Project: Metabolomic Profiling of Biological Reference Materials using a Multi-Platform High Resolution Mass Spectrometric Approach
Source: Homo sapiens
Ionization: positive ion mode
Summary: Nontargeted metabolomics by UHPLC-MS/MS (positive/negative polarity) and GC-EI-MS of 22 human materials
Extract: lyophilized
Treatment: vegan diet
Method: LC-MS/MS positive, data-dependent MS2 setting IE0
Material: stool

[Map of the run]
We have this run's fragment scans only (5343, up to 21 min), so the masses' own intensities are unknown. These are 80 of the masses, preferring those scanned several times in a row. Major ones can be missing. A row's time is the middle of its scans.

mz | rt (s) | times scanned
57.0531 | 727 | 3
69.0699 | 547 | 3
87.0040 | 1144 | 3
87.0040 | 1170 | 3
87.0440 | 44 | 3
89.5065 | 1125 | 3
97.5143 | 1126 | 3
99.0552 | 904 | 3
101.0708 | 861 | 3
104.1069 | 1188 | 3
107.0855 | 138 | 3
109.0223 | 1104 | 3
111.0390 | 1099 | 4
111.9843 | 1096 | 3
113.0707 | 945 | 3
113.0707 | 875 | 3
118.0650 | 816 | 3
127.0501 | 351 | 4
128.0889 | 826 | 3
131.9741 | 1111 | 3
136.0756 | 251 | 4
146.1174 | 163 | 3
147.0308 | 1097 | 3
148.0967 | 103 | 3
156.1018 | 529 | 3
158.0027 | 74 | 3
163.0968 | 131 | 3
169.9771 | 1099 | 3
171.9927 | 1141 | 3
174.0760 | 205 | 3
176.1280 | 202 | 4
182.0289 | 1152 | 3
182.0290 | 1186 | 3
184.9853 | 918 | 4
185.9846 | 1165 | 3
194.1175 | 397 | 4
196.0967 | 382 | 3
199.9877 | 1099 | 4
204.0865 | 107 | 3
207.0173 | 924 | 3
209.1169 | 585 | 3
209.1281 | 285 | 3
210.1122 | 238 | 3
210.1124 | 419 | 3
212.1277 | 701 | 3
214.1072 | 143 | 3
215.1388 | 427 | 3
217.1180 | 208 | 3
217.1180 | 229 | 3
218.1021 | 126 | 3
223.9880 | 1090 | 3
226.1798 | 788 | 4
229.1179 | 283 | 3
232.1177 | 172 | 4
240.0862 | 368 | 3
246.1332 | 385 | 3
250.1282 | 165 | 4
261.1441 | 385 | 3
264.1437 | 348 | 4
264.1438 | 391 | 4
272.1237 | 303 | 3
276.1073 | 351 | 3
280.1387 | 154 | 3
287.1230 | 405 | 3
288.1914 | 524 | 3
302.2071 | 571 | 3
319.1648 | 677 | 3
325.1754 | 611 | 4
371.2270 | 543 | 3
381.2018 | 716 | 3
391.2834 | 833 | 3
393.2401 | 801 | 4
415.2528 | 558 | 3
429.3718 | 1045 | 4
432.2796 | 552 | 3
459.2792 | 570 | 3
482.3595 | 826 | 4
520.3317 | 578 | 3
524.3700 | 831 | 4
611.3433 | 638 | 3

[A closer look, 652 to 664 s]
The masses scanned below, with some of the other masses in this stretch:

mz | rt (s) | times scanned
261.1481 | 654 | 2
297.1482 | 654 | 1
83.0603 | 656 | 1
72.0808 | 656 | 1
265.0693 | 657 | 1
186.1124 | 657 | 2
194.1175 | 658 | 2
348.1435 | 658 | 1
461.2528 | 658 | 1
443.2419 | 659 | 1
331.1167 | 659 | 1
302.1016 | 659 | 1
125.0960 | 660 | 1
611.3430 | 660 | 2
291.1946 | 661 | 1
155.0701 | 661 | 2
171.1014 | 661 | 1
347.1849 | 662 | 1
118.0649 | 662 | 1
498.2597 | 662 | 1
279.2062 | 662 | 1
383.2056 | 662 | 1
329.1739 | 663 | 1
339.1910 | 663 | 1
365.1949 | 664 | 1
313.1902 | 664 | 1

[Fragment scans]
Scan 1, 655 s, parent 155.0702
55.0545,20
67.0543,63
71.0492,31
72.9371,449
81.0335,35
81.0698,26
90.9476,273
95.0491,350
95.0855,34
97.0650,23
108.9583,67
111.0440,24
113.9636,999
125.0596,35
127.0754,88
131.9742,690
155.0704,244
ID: Composition C8H11O3+; not identified further. Possibly formed in the source. Some main peaks are unassigned, so the spectrum may be mixed.

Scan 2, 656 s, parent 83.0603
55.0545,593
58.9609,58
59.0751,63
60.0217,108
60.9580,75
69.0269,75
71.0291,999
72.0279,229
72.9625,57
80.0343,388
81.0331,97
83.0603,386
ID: Ion C4H7N2+, likely [M+H]+ of C4H6N2; structure open. Some main peaks are unassigned, so the spectrum may be mixed.

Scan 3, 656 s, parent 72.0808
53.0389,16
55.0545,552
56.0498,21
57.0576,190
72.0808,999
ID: Ion C4H10N+, likely [M+H]+ of C4H9N; structure open.
Assigned peaks: 55.0545 C4H7+ (loss of NH3) | 72.0808 C4H10N+ (precursor)
Possible structures (probability): 19% Pyrrolidine, C1CCNC1 as [M+H]+ | 5% 1-amino-2-methylpropan-2-ol, CC(C)(O)CN as [M+H-H2O]+ | 76% something else

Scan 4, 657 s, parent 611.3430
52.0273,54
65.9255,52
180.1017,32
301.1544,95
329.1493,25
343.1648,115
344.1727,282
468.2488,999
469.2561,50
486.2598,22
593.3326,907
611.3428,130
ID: Ion C33H47N4O7+, likely [M+H]+ of C33H46N4O7; structure open.
Assigned peaks: 301.1544 C17H21N2O3+ | 343.1648 C19H23N2O4+ | 344.1727 C19H24N2O4+• | 468.2488 C26H34N3O5+ | 593.3326 C33H45N4O6+ (loss of H2O) | 611.3428 C33H47N4O7+ (precursor)
Possible structures for C33H46N4O7 [M+H]+ (probability): 5% CCC1C(C=C2NC(Cc3[nH]c(CC4NC(=O)C(C(C)O)=C4C)c(C)c3CCC(=O)O)=C(CCC(=O)O)C2C)NC(=O)C1C | 5% CC=C1C(O)NC(Cc2[nH]c(C=c3[nH]c(=C(O)C4NC(=O)C(C)C4CC)c(C)c3CCC(=O)O)c(CCC(=O)O)c2C)C1C | 90% something else

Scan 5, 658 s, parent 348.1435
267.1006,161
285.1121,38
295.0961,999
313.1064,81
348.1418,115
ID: Ion C18H22NO6+, likely [M+NH4]+ of C18H18O6; structure open.
Assigned peaks: 267.1006 C17H15O3+ | 295.0961 C18H15O4+ (loss of 2 H2O + NH3) | 313.1064 C18H17O5+ (loss of H2O + NH3) | 348.1418 C18H22NO6+ (precursor)

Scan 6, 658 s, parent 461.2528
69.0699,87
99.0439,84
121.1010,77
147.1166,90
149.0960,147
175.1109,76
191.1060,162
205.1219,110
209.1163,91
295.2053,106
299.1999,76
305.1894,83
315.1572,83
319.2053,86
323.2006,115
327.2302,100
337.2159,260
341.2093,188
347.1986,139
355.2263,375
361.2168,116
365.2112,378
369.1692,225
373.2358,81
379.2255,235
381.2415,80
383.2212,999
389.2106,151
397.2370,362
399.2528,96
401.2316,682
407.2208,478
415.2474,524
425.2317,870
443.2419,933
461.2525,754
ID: Composition C26H37O7+; not identified further.
Assigned peaks: 69.0699 C5H9+ | 99.0439 C5H7O2+ | 121.1010 C9H13+ | 147.1166 C11H15+ | 149.0960 C10H13O+ | 175.1109 C12H15O+ | 191.1060 C12H15O2+ | 205.1219 C13H17O2+ | 209.1163 C12H17O3+ | 295.2053 C21H27O+ | 299.1999 C20H27O2+ | 319.2053 C23H27O+ | 323.2006 C22H27O2+ | 337.2159 C23H29O2+ | 355.2263 C23H31O3+ | 361.2168 C25H29O2+ | 365.2112 C24H29O3+ | 373.2358 C23H33O4+ (loss of C3H4O3) | 379.2255 C25H31O3+ | 381.2415 C25H33O3+ (loss of CH4O4) | 383.2212 C24H31O4+ (loss of C2H6O3) | 389.2106 C26H29O3+ | 397.2370 C25H33O4+ (loss of CH2O2 + H2O) | 399.2528 C25H35O4+ (loss of CH2O3) | 401.2316 C24H33O5+ (loss of C2H4O2) | 407.2208 C26H31O4+ (loss of 3 H2O) | 415.2474 C25H35O5+ (loss of CH2O2) | 425.2317 C26H33O5+ (loss of 2 H2O) | 443.2419 C26H35O6+ (loss of H2O) | 461.2525 C26H37O7+ (precursor)

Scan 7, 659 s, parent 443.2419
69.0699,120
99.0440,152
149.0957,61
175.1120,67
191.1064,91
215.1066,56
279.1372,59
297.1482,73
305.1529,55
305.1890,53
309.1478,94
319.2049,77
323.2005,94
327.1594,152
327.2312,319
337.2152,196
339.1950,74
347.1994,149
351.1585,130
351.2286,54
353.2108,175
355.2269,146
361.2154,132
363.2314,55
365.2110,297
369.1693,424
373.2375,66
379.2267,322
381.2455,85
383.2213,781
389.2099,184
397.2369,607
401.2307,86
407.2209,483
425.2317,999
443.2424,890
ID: Composition C26H35O6+; not identified further.
Assigned peaks: 69.0699 C5H9+ | 99.0440 C5H7O2+ | 149.0957 C10H13O+ | 175.1120 C12H15O+ | 191.1064 C12H15O2+ | 215.1066 C14H15O2+ | 279.1372 C19H19O2+ | 297.1482 C19H21O3+ | 305.1890 C22H25O+ | 309.1478 C20H21O3+ | 319.2049 C23H27O+ | 323.2005 C22H27O2+ | 327.1594 C20H23O4+ | 327.2312 C22H31O2+ | 337.2152 C23H29O2+ | 339.1950 C22H27O3+ | 347.1994 C24H27O2+ | 353.2108 C23H29O3+ (loss of C3H6O3) | 355.2269 C23H31O3+ (loss of C3H4O3) | 361.2154 C25H29O2+ | 363.2314 C25H31O2+ (loss of CH4O4) | 365.2110 C24H29O3+ (loss of C2H6O3) | 369.1693 C22H25O5+ (loss of C4H10O) | 373.2375 C23H33O4+ (loss of C3H2O2) | 379.2267 C25H31O3+ (loss of CH2O2 + H2O) | 383.2213 C24H31O4+ (loss of C2H4O2) | 389.2099 C26H29O3+ (loss of 3 H2O) | 397.2369 C25H33O4+ (loss of CH2O2) | 401.2307 C24H33O5+ (loss of C2H2O) | 407.2209 C26H31O4+ (loss of 2 H2O) | 425.2317 C26H33O5+ (loss of H2O) | 443.2424 C26H35O6+ (precursor)

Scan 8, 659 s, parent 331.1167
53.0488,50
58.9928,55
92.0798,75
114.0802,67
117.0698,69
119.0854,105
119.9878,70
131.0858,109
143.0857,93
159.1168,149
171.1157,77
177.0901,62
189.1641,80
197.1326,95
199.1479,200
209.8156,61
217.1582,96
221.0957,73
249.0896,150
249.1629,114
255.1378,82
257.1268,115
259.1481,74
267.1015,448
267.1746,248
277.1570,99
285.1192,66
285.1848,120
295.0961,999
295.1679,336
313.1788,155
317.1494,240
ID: Tentative composition C18H19O6+.
Assigned peaks: 117.0698 C9H9+ | 119.0854 C9H11+ | 131.0858 C10H11+ | 143.0857 C11H11+ | 159.1168 C12H15+ | 177.0901 C11H13O2+ | 197.1326 C15H17+ | 199.1479 C15H19+ | 221.0957 C16H13O+ | 267.1015 C17H15O3+ (loss of CH2O2 + H2O) | 295.0961 C18H15O4+ (loss of 2 H2O)

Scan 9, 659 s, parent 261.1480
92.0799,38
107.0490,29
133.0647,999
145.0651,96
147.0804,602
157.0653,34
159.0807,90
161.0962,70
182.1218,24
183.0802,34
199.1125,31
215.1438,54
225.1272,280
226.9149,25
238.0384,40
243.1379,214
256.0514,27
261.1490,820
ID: Composition C16H21O3+; not identified further.
Assigned peaks: 133.0647 C9H9O+ | 145.0651 C10H9O+ | 147.0804 C10H11O+ | 159.0807 C11H11O+ | 161.0962 C11H13O+ | 215.1438 C15H19O+ (loss of CH2O2) | 225.1272 C16H17O+ (loss of 2 H2O) | 243.1379 C16H19O2+ (loss of H2O) | 261.1490 C16H21O3+ (precursor)

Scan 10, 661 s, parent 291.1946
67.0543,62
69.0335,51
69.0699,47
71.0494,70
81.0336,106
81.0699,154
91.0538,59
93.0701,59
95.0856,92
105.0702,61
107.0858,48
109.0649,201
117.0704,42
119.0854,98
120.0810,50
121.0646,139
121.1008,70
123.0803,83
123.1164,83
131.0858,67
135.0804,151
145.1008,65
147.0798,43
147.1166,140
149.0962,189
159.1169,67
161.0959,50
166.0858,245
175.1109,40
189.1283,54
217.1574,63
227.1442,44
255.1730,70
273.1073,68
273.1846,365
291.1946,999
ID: Neutral losses: H2O to 273.1846, 2 H2O to 255.1730. Small ions: 159.1169 C12H15+, 149.0962 C10H13O+, 147.1166 C11H15+, 145.1008 C11H13+, 135.0804 C9H11O+, 131.0858 C10H11+, 123.1164 C9H15+, 123.0803 C8H11O+, 121.1008 C9H13+, 121.0646 C8H9O+, 119.0854 C9H11+, 109.0649 C7H9O+, 107.0858 C8H11+, 105.0702 C8H9+, 95.0856 C7H11+, 93.0701 C7H9+, 91.0538 C7H7+, 81.0699 C6H9+, 81.0336 C5H5O+, 71.0494 C4H7O+, 69.0699 C5H9+, 69.0335 C4H5O+, 67.0543 C5H7+. Commonly read as 91.0538 (benzyl or tropylium), though other structures fit.

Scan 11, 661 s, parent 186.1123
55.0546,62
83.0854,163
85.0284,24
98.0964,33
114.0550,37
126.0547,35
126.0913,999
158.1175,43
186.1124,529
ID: Composition C9H16NO3+; not identified further.
Assigned peaks: 55.0546 C4H7+ | 83.0854 C6H11+ | 126.0913 C7H12NO+ (loss of C2H4O2) | 158.1175 C8H16NO2+ (loss of CO) | 186.1124 C9H16NO3+ (precursor)

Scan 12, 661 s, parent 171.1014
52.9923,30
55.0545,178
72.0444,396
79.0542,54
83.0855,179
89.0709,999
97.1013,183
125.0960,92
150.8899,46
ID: Composition C9H15O3+; not identified further.

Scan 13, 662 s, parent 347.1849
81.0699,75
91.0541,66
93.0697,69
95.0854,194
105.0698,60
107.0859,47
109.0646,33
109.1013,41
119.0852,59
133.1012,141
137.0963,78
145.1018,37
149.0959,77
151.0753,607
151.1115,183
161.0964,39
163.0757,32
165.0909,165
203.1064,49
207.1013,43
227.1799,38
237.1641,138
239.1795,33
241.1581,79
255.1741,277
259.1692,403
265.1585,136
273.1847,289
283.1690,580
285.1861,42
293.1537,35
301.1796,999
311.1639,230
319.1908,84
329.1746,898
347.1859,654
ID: Composition C20H27O5+; not identified further.
Assigned peaks: 81.0699 C6H9+ | 91.0541 C7H7+ | 93.0697 C7H9+ | 95.0854 C7H11+ | 105.0698 C8H9+ | 107.0859 C8H11+ | 109.1013 C8H13+ | 119.0852 C9H11+ | 133.1012 C10H13+ | 137.0963 C9H13O+ | 149.0959 C10H13O+ | 151.0753 C9H11O2+ | 151.1115 C10H15O+ | 165.0909 C10H13O2+ | 203.1064 C13H15O2+ | 207.1013 C12H15O3+ | 237.1641 C18H21+ | 241.1581 C17H21O+ | 255.1741 C18H23O+ (loss of C2H4O4) | 259.1692 C17H23O2+ (loss of C3H4O3) | 265.1585 C19H21O+ | 273.1847 C18H25O2+ (loss of C2H2O3) | 283.1690 C19H23O2+ (loss of CH2O2 + H2O) | 301.1796 C19H25O3+ (loss of CH2O2) | 311.1639 C20H23O3+ (loss of 2 H2O) | 319.1908 C19H27O4+ (loss of CO) | 329.1746 C20H25O4+ (loss of H2O) | 347.1859 C20H27O5+ (precursor)

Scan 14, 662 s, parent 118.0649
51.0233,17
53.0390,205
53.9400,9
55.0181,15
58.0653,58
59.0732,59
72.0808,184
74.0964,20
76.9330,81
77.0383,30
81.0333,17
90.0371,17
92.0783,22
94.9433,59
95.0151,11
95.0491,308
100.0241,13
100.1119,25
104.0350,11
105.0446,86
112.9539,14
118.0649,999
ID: Composition C8H8N+; not identified further.

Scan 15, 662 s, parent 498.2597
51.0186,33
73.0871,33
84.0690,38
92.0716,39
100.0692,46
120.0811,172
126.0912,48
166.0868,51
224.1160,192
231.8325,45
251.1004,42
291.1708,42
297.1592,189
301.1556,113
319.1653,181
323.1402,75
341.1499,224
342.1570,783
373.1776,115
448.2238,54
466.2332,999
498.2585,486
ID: Neutral losses: CH4O to 466.2332. Small ions: 166.0868 C9H12NO2+, 120.0811 C8H10N+. Commonly read as 120.0811 (phenylalanine immonium), though other structures fit.

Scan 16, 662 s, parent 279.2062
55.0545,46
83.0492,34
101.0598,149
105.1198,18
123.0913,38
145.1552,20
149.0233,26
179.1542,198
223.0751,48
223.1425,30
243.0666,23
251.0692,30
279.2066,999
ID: Tentative composition C16H27N2O2+.
Assigned peaks: 55.0545 C4H7+ | 83.0492 C5H7O+ | 101.0598 C5H9O2+ | 123.0913 C7H11N2+ | 179.1542 C11H19N2+ | 279.2066 C16H27N2O2+ (precursor)

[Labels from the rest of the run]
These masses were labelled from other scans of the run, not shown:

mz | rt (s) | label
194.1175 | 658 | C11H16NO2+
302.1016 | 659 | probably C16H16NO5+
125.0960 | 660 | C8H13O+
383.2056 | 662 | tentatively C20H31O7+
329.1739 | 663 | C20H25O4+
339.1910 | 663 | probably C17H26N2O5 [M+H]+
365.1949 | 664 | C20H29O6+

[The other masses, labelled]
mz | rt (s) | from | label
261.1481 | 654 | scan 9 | C16H21O3+
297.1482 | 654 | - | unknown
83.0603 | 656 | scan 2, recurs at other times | probably C4H6N2 [M+H]+ (the spectrum may be mixed) (perhaps background, or a peak's tail)
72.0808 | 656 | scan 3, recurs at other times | probably C4H9N [M+H]+ (perhaps background, or a peak's tail)
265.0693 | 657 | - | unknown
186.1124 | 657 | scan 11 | C9H16NO3+
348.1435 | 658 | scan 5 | probably C18H18O6 [M+NH4]+
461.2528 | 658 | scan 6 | C26H37O7+
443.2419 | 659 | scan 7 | C26H35O6+
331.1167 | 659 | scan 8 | tentatively C18H19O6+
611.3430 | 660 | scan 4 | probably C33H46N4O7 [M+H]+
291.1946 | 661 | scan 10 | unknown
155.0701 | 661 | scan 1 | probably C8H11O3+ (the spectrum may be mixed)
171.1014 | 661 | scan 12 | probably C9H15O3+
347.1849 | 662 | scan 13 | C20H27O5+
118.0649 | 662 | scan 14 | probably C8H8N+
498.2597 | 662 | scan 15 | unknown
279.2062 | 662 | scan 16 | tentatively C16H27N2O2+
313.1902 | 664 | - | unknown